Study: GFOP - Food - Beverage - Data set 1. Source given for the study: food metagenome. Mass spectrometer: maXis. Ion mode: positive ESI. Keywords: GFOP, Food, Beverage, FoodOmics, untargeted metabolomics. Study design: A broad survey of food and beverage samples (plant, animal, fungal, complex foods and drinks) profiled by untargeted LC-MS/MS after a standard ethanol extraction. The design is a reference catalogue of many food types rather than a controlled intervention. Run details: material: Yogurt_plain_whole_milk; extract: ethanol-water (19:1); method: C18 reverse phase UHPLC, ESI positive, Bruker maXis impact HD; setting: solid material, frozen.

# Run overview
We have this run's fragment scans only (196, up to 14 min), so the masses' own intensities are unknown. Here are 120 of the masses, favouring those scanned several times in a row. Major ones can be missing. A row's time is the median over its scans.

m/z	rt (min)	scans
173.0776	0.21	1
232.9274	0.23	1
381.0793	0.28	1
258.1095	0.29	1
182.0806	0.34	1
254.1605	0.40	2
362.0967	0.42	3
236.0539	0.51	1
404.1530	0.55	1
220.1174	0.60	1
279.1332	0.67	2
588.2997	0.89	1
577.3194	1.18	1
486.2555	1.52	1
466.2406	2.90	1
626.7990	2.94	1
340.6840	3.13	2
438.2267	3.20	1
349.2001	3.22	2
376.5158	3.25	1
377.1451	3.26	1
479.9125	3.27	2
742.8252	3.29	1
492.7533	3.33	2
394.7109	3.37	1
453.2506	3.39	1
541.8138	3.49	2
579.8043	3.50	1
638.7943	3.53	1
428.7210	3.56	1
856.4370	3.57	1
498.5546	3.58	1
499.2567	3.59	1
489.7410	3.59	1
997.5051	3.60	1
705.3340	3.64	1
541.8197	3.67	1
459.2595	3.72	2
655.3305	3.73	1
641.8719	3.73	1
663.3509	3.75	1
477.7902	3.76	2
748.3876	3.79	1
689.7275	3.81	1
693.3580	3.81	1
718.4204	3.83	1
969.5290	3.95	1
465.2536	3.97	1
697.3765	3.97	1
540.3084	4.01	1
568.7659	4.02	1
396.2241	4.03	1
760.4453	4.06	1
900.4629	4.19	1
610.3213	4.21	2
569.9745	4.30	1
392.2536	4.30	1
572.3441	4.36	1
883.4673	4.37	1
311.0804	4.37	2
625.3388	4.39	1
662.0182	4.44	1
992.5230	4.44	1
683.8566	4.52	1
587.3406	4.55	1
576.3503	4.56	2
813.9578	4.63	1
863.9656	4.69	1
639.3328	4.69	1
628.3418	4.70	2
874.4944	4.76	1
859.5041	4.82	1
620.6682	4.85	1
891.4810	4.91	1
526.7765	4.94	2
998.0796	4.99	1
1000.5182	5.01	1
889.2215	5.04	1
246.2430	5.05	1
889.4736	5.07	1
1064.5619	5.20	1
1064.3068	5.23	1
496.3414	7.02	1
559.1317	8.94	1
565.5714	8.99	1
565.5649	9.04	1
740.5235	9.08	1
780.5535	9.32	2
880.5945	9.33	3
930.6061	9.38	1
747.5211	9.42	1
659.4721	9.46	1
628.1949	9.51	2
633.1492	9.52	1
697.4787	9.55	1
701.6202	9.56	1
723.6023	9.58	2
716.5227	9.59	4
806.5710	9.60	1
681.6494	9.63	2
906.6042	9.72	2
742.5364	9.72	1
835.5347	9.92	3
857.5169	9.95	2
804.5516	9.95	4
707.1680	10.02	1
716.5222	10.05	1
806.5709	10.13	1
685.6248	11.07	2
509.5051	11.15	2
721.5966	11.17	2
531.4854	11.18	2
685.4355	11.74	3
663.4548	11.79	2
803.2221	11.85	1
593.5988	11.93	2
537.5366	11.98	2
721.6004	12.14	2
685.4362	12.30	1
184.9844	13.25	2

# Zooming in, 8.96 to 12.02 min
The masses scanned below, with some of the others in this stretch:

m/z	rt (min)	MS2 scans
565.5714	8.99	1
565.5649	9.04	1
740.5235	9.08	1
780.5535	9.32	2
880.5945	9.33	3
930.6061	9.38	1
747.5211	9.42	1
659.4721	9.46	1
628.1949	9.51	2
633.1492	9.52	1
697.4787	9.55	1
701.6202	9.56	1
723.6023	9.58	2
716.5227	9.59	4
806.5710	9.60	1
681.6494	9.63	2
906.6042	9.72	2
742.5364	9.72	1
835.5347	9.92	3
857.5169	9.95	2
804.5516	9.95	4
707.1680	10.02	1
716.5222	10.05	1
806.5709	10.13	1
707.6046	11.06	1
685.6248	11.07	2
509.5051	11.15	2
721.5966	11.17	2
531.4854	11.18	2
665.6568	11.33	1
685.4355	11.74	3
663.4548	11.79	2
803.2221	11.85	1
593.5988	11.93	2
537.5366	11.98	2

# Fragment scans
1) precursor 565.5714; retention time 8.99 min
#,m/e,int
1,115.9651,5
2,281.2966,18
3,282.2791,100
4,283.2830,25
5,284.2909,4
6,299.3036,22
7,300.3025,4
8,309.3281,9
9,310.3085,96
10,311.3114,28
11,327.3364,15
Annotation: Tentatively N-[2-(hexadecanoylamino)ethyl]octadecanamide, CCCCCCCCCCCCCCCCCC(=O)NCCNC(=O)CCCCCCCCCCCCCCC or a related isomer (C36H72N2O2, [M+H]+). Class: Fatty Acyls.
Ranked candidates for C36H72N2O2 [M+H]+:
  N-[2-(hexadecanoylamino)ethyl]octadecanamide, CCCCCCCCCCCCCCCCCC(=O)NCCNC(=O)CCCCCCCCCCCCCCC: 0.43
  other: 0.57

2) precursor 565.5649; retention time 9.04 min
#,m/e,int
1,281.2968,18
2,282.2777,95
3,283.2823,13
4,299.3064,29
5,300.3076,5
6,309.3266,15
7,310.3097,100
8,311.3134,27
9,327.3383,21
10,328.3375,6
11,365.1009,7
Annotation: Fragments: 310.3097 C20H40NO+, 282.2777 C18H36NO+. Tentatively N-[2-(hexadecanoylamino)ethyl]octadecanamide, CCCCCCCCCCCCCCCCCC(=O)NCCNC(=O)CCCCCCCCCCCCCCC or a related isomer (C36H72N2O2, [M+H]+). Class: Fatty Acyls.
Ranked candidates for C36H72N2O2 [M+H]+:
  N-[2-(hexadecanoylamino)ethyl]octadecanamide, CCCCCCCCCCCCCCCCCC(=O)NCCNC(=O)CCCCCCCCCCCCCCC: 0.43
  other: 0.57

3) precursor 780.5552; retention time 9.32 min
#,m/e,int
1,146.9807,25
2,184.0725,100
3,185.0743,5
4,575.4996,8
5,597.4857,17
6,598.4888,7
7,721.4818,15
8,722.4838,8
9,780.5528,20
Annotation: Precursor loses C3H9N to 721.4818. Best ion formula, uncertain: C42H80NNaO8P+. Class: Glycerophospholipids.

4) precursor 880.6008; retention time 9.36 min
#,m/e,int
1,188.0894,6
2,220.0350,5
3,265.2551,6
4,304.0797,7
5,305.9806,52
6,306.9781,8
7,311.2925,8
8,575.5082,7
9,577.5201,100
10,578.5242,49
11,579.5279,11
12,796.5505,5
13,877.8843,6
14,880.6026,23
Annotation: Likely the lipid PS 41:2 (C47H88NO10P, [M+Na]+). Another ion of the same compound would help confirm this.

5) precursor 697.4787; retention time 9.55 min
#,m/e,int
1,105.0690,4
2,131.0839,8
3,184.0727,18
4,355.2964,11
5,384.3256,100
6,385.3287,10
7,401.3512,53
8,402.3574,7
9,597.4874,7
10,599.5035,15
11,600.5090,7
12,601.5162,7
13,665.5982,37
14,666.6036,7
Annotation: Precursor loses H3PO4 to 599.5035. Fragment formulas: 601.5162 C39H69O4+, 599.5035 C39H67O4+. Best ion formula, uncertain: C39H70O8P+. Class: Glycerophospholipids.

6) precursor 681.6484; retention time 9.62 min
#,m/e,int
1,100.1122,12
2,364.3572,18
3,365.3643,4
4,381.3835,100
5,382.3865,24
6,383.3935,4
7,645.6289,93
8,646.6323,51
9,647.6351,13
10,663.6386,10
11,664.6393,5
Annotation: Precursor loses 2 H2O to 645.6289. Tentatively CCCCCCC(O)CCCCCCCCCCC(=O)NCCCCCCNC(=O)CCCCCCCCCCC(O)CCCCCC or a related isomer (C42H84N2O4, [M+H]+). Class: Fatty Acyls.

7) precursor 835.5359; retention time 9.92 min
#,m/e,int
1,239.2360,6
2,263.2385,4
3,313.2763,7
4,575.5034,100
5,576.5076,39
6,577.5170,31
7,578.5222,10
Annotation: Peaks explained: 577.5170 C37H69O4+, 575.5034 C37H67O4+, 263.2385 C18H31O+, 239.2360 C16H31O+. A weak lead: PI 34:2, C43H79O13P, [M+H]+.

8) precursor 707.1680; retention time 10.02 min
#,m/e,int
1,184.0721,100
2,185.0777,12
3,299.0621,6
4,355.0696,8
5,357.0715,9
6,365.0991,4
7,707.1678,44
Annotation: Likely siloxane background ion. A better scan would help confirm this.

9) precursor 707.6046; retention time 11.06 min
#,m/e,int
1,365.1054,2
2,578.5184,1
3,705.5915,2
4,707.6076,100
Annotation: Best ion formula, uncertain: C44H84ClN2S+. A better scan would help confirm this.

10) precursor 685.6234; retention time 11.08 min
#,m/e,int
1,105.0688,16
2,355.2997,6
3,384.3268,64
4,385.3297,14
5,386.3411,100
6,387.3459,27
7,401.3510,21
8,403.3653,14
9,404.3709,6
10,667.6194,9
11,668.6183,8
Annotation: Best ion formula, uncertain: C44H81N2O3+.
Ranked candidates for C44H80N2O3 [M+H]+:
  CCCCCCCCCCCCCCCCCC(=O)NCc1cccc(CNC(=O)CCCCCCCCCCC(O)CCCCCC)c1: 0.26
  other: 0.74

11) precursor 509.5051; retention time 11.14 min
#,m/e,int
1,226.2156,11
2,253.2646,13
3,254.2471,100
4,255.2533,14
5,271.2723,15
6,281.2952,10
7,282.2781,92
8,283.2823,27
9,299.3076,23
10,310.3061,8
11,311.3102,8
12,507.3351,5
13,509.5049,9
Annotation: Tentatively N-[2-(tetradecanoylamino)ethyl]hexadecanamide, CCCCCCCCCCCCCCCC(=O)NCCNC(=O)CCCCCCCCCCCCC or a related isomer (C32H64N2O2, [M+H]+). Class: Fatty Acyls.

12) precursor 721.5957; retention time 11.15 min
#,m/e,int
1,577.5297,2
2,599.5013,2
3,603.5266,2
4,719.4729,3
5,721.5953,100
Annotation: Best ion formula, uncertain: C42H82NaO7+.

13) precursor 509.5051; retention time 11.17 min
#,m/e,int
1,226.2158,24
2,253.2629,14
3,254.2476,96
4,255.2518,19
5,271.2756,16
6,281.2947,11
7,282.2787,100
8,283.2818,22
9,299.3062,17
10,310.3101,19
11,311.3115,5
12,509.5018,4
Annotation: Tentatively N-[2-(tetradecanoylamino)ethyl]hexadecanamide, CCCCCCCCCCCCCCCC(=O)NCCNC(=O)CCCCCCCCCCCCC or a related isomer (C32H64N2O2, [M+H]+). Class: Fatty Acyls.

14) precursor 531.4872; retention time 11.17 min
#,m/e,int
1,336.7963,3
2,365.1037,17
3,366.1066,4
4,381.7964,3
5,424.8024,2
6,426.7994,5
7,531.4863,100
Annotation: Appears at about the same time as scan 11, and the two masses fit one molecule, C32H64N2O2, as [M+H]+ there and [M+Na]+ here. So this ion is probably C32H64N2NaO2+.

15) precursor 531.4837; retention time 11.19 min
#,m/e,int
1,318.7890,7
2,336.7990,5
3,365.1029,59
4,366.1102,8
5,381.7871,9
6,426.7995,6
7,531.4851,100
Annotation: Elutes with scan 11, and the two masses fit one molecule, C32H64N2O2, as [M+H]+ there and [M+Na]+ here. That would make the ion C32H64N2NaO2+.

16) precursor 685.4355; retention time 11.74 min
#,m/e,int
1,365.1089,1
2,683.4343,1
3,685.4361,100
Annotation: Composition C42H63NaO4P+; not identified further. Another ion of the same compound would help confirm this.

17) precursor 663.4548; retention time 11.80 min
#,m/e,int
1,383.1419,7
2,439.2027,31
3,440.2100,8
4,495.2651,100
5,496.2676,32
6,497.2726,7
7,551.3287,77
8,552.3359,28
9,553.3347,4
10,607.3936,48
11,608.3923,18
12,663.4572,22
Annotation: [M+H]+, C42H63O4P, CC(C)(C)c1ccc(OP(=O)(Oc2ccc(C(C)(C)C)cc2C(C)(C)C)Oc2ccc(C(C)(C)C)cc2C(C)(C)C)c(C(C)(C)C)c1, Tris(2,4-di-tert-butylphenyl)phosphate [level 2] Regioisomers cannot be ruled out by MS2. (Organic phosphoric acids and derivatives)

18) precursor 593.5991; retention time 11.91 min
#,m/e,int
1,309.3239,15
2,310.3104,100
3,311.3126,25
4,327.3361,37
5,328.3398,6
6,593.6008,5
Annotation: Fragments: 327.3361 C20H43N2O+, 310.3104 C20H40NO+. Likely CCCCCCCCCCCCCCCCCC(=O)NCCNC(=O)CCCCCCCCCCCCCCCCC or a close isomer (C38H76N2O2, [M+H]+). Class: Fatty Acyls.

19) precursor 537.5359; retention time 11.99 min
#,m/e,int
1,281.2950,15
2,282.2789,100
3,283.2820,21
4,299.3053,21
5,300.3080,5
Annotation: Tentatively N-[2-(hexadecanoylamino)ethyl]hexadecanamide, CCCCCCCCCCCCCCCC(=O)NCCNC(=O)CCCCCCCCCCCCCCC or a related isomer (C34H68N2O2, [M+H]+). Class: Fatty Acyls.

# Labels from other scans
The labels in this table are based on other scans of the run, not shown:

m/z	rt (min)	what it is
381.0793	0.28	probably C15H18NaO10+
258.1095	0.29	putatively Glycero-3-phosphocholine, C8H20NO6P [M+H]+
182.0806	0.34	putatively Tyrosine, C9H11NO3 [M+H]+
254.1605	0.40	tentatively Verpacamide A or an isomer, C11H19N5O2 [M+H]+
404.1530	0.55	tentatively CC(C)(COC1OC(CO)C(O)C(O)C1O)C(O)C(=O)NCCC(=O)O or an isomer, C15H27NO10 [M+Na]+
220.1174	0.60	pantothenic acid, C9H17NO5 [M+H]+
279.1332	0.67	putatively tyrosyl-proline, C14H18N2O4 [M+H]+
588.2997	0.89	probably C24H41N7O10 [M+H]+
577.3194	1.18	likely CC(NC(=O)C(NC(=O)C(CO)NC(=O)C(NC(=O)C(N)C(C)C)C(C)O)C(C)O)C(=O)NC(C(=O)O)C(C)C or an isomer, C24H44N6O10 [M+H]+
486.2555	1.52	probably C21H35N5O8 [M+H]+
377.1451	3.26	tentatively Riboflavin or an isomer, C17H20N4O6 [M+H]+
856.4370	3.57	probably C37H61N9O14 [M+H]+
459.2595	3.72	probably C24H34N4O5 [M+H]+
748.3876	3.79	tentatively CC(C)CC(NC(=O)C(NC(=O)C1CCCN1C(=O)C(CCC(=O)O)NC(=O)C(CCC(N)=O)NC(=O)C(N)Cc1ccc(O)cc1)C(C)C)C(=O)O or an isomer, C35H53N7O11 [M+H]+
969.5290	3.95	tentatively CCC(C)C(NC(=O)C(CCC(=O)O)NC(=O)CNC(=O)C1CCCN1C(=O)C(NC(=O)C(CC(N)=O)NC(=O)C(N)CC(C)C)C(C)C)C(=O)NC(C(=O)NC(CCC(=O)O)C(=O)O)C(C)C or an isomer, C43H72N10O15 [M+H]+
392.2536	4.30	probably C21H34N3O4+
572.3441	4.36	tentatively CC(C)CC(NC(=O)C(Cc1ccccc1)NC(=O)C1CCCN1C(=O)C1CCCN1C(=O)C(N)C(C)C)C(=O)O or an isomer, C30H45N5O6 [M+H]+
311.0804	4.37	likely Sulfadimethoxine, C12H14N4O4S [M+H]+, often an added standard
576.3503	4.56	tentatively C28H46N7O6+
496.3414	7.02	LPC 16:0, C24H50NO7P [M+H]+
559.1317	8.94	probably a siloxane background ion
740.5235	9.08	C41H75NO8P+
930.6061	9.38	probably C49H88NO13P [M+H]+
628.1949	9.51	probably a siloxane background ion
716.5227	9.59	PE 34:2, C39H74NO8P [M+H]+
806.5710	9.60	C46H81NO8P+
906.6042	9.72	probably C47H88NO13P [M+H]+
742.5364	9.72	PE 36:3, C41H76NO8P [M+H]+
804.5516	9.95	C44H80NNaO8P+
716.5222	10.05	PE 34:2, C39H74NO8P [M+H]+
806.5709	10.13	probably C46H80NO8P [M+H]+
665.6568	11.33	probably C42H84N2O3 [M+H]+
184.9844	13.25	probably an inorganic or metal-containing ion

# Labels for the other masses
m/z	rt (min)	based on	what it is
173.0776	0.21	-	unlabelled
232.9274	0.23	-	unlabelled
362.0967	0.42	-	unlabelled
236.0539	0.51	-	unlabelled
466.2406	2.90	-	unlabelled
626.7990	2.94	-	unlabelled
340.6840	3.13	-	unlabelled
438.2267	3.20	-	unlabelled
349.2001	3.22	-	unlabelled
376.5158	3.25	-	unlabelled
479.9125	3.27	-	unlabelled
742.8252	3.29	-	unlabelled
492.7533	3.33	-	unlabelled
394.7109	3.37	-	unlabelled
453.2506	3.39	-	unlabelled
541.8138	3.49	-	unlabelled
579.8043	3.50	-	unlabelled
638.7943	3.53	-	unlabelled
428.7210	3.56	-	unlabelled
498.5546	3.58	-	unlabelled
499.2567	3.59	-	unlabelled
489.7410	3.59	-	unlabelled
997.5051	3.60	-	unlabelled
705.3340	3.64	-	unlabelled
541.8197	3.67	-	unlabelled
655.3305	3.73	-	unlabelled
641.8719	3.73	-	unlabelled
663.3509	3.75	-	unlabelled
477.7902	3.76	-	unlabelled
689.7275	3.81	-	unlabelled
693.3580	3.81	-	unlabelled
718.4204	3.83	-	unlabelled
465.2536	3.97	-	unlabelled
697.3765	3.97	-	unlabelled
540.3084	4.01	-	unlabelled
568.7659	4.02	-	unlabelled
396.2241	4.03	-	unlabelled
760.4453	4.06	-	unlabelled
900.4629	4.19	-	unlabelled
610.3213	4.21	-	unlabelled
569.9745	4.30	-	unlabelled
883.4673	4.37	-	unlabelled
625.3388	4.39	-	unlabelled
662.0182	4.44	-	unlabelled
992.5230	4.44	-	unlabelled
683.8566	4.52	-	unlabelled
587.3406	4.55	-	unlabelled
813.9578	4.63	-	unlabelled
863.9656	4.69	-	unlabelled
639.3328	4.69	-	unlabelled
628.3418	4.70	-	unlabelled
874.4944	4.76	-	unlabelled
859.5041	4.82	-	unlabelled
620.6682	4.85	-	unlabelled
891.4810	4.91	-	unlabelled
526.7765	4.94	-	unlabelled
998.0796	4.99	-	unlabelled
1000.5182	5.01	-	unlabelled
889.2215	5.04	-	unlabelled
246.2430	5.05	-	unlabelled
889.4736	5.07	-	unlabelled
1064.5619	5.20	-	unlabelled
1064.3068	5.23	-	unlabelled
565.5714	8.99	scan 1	tentatively N-[2-(hexadecanoylamino)ethyl]octadecanamide or an isomer, C36H72N2O2 [M+H]+, usually a lab contaminant
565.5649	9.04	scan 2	tentatively N-[2-(hexadecanoylamino)ethyl]octadecanamide or an isomer, C36H72N2O2 [M+H]+, usually a lab contaminant
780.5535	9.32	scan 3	tentatively C42H80NNaO8P+
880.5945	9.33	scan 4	likely PS 41:2, C47H88NO10P [M+Na]+
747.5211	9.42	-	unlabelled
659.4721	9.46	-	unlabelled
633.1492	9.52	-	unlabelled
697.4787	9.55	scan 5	tentatively C39H70O8P+
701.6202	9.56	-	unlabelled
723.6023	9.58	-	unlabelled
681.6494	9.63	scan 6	tentatively CCCCCCC(O)CCCCCCCCCCC(=O)NCCCCCCNC(=O)CCCCCCCCCCC(O)CCCCCC or an isomer, C42H84N2O4 [M+H]+, usually a lab contaminant
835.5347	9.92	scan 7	tentatively PI 34:2, C43H79O13P [M+H]+
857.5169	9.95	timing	probably [M+Na]+ of the molecule that gives 835.5347 (tentatively PI 34:2)
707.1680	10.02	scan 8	probably a siloxane background ion
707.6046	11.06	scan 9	tentatively C44H84ClN2S+
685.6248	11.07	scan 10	tentatively C44H81N2O3+
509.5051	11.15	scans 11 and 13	tentatively N-[2-(tetradecanoylamino)ethyl]hexadecanamide or an isomer, C32H64N2O2 [M+H]+, usually a lab contaminant
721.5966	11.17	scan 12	tentatively C42H82NaO7+
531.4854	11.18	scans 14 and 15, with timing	probably [M+Na]+ of the molecule that gives 509.5051 (C32H64N2O2), usually a lab contaminant
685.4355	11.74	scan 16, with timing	probably [M+Na]+ of the molecule that gives 663.4548 (putatively Tris(2,4-di-tert-butylphenyl)phosphate), usually a lab contaminant
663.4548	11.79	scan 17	putatively Tris(2,4-di-tert-butylphenyl)phosphate, C42H63O4P [M+H]+, usually a lab contaminant
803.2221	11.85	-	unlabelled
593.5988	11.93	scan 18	likely CCCCCCCCCCCCCCCCCC(=O)NCCNC(=O)CCCCCCCCCCCCCCCCC or an isomer, C38H76N2O2 [M+H]+, usually a lab contaminant
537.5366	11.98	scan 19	tentatively N-[2-(hexadecanoylamino)ethyl]hexadecanamide or an isomer, C34H68N2O2 [M+H]+, usually a lab contaminant
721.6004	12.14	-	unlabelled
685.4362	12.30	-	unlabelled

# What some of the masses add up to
- At 9.92 min, 2 masses probably come from one molecule, tentatively PI 34:2 (C43H79O13P): 835.5347 [M+H]+ and 857.5169 [M+Na]+.
- At 11.15 min, 2 masses probably come from one molecule, tentatively N-[2-(tetradecanoylamino)ethyl]hexadecanamide or an isomer (C32H64N2O2), usually a lab contaminant: 509.5051 [M+H]+ and 531.4854 [M+Na]+.
- At 11.79 min, 2 masses probably come from one molecule, putatively Tris(2,4-di-tert-butylphenyl)phosphate (C42H63O4P), usually a lab contaminant: 663.4548 [M+H]+ and 685.4355 [M+Na]+.